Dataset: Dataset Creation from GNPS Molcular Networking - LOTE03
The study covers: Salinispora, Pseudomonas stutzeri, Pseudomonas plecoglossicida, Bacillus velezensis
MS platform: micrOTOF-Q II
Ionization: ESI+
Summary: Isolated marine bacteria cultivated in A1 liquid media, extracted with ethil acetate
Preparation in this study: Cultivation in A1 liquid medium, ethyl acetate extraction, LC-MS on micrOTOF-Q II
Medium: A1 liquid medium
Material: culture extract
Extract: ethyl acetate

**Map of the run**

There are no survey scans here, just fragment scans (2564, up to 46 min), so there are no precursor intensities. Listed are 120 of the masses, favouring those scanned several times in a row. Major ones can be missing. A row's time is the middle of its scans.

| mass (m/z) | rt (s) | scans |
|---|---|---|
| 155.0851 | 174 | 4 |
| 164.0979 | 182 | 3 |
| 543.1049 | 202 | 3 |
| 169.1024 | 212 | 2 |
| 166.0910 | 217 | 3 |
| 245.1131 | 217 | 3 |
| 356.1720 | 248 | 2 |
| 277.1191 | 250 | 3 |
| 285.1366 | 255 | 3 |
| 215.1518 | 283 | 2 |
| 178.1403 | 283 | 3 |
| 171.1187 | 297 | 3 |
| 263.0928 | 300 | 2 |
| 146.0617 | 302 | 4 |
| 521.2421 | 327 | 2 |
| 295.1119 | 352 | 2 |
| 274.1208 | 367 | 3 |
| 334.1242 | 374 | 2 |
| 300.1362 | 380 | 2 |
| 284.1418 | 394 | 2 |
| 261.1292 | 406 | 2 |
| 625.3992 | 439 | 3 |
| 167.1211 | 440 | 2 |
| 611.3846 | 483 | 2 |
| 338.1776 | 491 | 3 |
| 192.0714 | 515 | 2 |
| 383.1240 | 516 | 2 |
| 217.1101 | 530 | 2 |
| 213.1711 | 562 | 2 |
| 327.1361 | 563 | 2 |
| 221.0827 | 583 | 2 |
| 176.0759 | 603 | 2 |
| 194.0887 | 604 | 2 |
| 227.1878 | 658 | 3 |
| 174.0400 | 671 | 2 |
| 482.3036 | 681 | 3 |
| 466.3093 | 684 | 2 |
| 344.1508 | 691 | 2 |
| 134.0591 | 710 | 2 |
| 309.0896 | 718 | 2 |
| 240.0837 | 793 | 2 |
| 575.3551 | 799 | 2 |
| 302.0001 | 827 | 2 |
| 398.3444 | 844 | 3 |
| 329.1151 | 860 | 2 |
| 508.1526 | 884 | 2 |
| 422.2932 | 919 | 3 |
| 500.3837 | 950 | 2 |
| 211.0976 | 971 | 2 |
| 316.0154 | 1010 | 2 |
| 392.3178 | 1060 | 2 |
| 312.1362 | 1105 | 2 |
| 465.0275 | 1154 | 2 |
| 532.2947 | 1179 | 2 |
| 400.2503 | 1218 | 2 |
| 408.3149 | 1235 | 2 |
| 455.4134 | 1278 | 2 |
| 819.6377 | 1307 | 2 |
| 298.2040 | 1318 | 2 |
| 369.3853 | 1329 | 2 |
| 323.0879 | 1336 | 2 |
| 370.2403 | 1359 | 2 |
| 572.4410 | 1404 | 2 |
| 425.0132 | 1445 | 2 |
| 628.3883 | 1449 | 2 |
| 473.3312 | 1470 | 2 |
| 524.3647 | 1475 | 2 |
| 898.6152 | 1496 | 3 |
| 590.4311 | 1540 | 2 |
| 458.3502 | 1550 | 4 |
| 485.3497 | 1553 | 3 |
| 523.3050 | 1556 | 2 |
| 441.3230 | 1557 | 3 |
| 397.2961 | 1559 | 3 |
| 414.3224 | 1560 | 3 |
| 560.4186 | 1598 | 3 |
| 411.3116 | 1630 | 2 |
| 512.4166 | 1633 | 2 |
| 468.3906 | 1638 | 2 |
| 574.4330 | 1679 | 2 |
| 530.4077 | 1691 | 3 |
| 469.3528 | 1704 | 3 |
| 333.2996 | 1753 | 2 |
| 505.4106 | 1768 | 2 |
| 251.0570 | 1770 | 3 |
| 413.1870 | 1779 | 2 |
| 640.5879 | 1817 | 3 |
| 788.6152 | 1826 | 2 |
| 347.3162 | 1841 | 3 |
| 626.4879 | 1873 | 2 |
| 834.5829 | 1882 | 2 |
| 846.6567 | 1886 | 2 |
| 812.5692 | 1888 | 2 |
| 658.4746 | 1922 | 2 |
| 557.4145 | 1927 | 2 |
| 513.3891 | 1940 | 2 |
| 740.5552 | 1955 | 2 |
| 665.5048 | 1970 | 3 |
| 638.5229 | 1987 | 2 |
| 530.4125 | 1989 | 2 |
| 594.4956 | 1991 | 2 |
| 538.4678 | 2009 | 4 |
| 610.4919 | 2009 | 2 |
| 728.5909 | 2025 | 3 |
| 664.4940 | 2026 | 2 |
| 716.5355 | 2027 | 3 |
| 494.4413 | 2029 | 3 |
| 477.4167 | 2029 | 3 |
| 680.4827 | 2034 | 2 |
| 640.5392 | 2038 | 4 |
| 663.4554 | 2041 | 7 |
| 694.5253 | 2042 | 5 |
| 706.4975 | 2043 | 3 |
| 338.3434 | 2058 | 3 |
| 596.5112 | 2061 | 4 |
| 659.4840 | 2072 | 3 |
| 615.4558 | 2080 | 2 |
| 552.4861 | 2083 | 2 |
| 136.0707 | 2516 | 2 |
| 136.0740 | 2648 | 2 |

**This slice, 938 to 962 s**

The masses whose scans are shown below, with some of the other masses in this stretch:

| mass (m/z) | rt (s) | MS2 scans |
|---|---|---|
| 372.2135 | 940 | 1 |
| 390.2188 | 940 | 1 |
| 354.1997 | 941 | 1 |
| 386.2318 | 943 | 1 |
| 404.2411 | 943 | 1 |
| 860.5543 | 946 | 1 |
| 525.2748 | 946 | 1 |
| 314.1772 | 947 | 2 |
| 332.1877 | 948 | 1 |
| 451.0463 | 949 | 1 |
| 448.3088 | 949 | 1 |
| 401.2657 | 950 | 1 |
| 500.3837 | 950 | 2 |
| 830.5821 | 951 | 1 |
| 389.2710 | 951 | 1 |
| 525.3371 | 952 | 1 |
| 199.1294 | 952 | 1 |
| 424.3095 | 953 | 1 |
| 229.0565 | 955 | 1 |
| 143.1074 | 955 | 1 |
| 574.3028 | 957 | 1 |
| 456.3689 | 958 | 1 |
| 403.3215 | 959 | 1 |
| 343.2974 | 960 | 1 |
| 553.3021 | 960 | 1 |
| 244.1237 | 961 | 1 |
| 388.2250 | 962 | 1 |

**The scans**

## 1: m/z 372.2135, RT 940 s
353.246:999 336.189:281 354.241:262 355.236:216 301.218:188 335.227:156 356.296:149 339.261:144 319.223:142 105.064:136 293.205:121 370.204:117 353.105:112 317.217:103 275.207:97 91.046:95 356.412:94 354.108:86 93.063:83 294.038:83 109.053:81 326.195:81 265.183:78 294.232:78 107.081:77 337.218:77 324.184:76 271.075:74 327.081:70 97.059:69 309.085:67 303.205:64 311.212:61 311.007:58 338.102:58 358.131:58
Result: Mass differences fit 2 H2O to 336.189. Small ions: 107.081 C3H11N2O2+.

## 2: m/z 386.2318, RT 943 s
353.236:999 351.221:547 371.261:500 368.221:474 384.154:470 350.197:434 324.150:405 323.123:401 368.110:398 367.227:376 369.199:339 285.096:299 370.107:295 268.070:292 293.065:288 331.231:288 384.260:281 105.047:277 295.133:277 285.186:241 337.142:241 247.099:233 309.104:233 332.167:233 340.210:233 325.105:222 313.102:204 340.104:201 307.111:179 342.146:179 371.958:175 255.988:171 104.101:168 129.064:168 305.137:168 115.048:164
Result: Mass differences fit H2O to 368.221.

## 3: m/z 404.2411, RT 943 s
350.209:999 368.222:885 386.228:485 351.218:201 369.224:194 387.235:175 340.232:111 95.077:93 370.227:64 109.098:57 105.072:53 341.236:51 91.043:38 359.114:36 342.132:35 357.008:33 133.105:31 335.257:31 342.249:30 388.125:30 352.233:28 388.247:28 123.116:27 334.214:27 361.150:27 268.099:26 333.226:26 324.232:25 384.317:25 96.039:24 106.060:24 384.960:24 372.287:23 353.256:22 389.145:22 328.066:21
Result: Mass differences fit H2O to 386.228, 3 H2O to 350.209.

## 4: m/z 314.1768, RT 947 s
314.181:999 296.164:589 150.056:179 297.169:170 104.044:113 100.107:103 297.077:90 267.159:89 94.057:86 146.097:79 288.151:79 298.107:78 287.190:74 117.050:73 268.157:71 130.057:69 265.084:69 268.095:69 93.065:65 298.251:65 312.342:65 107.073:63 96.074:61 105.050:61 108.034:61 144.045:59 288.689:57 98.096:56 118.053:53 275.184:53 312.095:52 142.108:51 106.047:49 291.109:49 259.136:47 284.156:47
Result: Mass differences fit H2O to 296.164. Small ions: 146.097 C10H12N+, 98.096 C6H12N+.

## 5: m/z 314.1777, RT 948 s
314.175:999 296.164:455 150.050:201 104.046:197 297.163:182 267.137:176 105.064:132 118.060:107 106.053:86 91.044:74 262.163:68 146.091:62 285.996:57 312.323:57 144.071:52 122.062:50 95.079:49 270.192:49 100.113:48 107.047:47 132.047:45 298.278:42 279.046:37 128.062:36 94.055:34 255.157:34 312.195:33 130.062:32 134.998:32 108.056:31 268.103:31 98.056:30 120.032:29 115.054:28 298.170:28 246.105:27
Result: Ion formula probably C19H24NO3+. This scan alone may not settle the call.

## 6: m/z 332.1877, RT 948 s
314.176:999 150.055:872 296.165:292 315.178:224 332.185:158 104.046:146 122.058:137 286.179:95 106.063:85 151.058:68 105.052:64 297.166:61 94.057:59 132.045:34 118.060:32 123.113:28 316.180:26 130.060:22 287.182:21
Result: Ion formula probably C19H26NO4+. Another ion of the same compound would help confirm this. Estimated probability 0.79.
Peak formulas, by exact mass:
332.185: C19H26NO4+ precursor
314.176: C19H24NO3+ (loss of H2O)
296.165: C19H22NO2+ (loss of 2 H2O)
286.179: C18H24NO2+ (loss of CH2O2)
150.055: C8H8NO2+

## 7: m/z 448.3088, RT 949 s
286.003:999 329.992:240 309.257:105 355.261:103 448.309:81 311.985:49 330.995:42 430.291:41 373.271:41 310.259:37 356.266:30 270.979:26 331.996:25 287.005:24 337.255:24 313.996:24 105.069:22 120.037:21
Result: Ion formula probably C26H42NO5+. Some main peaks are unassigned, so the spectrum may be mixed.

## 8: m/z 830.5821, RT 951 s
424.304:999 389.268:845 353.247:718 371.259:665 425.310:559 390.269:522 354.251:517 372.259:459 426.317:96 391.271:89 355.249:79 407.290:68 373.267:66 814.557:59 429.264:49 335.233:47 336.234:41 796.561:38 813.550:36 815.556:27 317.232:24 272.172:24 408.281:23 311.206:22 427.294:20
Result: [2M+NH4]+ of C24H38O5; best candidate, uncertain: 7-Ketodeoxycholic acid, CC(CCC(=O)O)C1CCC2C3C(=O)CC4CC(O)CCC4(C)C3CC(O)C12C. Estimated probability 0.52. Likely class: Steroids and steroid derivatives. Another ion of the same compound would help confirm this.
Peak formulas, by exact mass:
429.264: C26H37O5+
425.310: C21H45O8+
389.268: C24H37O4+
371.259: C24H35O3+
354.251: C16H36NO7+
353.247: C24H33O2+
336.234: C23H30NO+

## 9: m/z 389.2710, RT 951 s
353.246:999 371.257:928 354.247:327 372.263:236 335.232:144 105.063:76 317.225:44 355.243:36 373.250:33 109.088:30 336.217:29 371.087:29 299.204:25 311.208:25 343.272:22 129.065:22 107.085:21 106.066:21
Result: Elutes with scan 8, and together they fit one molecule, C24H38O5, as [2M+NH4]+ there and [M+H-H2O]+ here. So this ion is probably C24H37O4+.
Peak formulas, by exact mass:
371.257: C24H35O3+ (loss of H2O)
353.246: C24H33O2+ (loss of 2 H2O)
317.225: C24H29+

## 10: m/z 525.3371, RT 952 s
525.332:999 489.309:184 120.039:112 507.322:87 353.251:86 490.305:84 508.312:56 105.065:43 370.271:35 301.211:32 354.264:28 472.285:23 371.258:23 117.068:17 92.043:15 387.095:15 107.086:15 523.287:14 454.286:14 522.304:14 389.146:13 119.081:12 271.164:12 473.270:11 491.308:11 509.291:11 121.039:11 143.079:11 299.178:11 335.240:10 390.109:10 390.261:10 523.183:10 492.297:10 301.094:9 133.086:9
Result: Mass differences fit NH3 to 508.312, H2O to 507.322. Small ions: 105.065 C3H9N2O2+.

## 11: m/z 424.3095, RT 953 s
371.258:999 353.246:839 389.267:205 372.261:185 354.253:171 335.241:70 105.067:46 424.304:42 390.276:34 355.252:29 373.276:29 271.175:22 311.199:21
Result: Comes out with scan 8, and together they fit one molecule, C24H38O5, as [2M+NH4]+ there and [M+NH4]+ here. So this ion is probably C24H42NO5+.
Peak formulas, by exact mass:
424.304: C24H42NO5+ precursor
389.267: C24H37O4+ (loss of H2O + NH3)
371.258: C24H35O3+ (loss of 2 H2O + NH3)
353.246: C24H33O2+

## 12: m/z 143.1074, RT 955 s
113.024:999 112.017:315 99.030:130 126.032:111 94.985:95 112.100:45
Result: Ion formula probably C8H15O2+. Some main peaks are unassigned, so the spectrum may be mixed.

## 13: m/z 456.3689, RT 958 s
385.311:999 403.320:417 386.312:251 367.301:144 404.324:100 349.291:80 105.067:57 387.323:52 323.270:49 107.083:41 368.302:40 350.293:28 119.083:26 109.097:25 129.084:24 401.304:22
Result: Likely formula C26H46O5 ([M+NH4]+, ion C26H50NO5+). This scan alone may not settle the call. Estimated probability 0.90.
Ranked candidates for C26H46O5 [M+NH4]+:
10% CC(O)C(O)CCC(C)C1CCC2C3C(O)CC4CC(O)CCC4(C)C3CC(O)C12C
6% CC(CCC(O)CCO)C1CCC2C3C(O)CC4CC(O)CCC4(C)C3CC(O)C12C
84% other
Peak formulas, by exact mass:
403.320: C26H43O3+ (loss of 2 H2O + NH3)
385.311: C26H41O2+
367.301: C26H39O+

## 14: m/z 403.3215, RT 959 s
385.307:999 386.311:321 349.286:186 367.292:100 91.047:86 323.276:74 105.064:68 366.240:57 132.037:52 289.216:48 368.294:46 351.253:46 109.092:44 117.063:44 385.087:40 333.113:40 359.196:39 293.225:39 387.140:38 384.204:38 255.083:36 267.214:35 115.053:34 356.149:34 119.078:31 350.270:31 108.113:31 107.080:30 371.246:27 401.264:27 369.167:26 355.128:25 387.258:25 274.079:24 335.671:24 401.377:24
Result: Appears at about the same time as scan 13, and the two masses fit one molecule, C26H46O5, as [M+NH4]+ there and [M+H-2H2O]+ here. From this scan alone: Candidate ion formulas, none certain: C21H43N2O5+ 0.11. Mass differences fit H2O to 385.307, 3 H2O to 349.286.

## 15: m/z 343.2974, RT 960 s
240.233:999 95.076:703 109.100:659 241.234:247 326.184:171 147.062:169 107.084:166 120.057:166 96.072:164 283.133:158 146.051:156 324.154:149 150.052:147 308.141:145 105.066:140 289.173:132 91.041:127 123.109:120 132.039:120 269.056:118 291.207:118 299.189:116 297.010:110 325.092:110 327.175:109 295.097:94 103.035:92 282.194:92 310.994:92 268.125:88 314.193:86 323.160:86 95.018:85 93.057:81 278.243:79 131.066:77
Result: Ion formula probably C19H39N2O3+. Some main peaks are unassigned, so the spectrum may be mixed.

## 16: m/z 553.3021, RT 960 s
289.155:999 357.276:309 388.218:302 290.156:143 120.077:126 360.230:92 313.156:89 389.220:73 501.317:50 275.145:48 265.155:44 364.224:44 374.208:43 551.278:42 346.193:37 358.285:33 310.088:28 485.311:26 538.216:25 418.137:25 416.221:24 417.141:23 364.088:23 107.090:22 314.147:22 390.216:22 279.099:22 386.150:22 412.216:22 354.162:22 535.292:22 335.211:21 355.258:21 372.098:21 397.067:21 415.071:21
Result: Unknown.

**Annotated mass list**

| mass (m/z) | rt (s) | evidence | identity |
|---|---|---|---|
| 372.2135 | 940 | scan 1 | unknown |
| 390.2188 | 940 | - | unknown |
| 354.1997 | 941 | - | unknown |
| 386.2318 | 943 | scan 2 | unknown |
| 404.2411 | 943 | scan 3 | unknown |
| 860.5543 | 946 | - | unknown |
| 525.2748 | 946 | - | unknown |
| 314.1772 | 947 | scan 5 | tentatively C19H24NO3+ |
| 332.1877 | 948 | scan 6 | tentatively C19H26NO4+ |
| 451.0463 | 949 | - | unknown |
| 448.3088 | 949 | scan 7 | tentatively C26H42NO5+ (the spectrum may be mixed) |
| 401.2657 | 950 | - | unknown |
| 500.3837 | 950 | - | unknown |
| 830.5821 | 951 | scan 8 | tentatively 7-Ketodeoxycholic acid, C24H38O5 [2M+NH4]+ |
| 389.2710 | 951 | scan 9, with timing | probably [M+H-H2O]+ of the molecule that gives 830.5821 (tentatively 7-Ketodeoxycholic acid) |
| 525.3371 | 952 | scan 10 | unknown |
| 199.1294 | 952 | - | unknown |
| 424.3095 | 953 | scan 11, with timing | probably [M+NH4]+ of the molecule that gives 830.5821 (tentatively 7-Ketodeoxycholic acid) |
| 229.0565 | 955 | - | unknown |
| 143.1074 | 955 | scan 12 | tentatively C8H15O2+ (the spectrum may be mixed) |
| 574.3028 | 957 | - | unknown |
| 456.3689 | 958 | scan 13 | probably C26H46O5 [M+NH4]+ |
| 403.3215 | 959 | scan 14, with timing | probably [M+H-2H2O]+ of the molecule that gives 456.3689 (C26H46O5) |
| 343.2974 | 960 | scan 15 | tentatively C19H39N2O3+ (the spectrum may be mixed) |
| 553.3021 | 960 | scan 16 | unknown |
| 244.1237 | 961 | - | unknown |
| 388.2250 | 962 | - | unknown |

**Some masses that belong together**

- At 951 s, 3 masses probably come from one molecule, tentatively 7-Ketodeoxycholic acid (C24H38O5): 830.5821 [2M+NH4]+, 424.3095 [M+NH4]+ and 389.2710 [M+H-H2O]+.
- At 958 s, 2 masses probably come from one molecule, C26H46O5: 456.3689 [M+NH4]+ and 403.3215 [M+H-2H2O]+.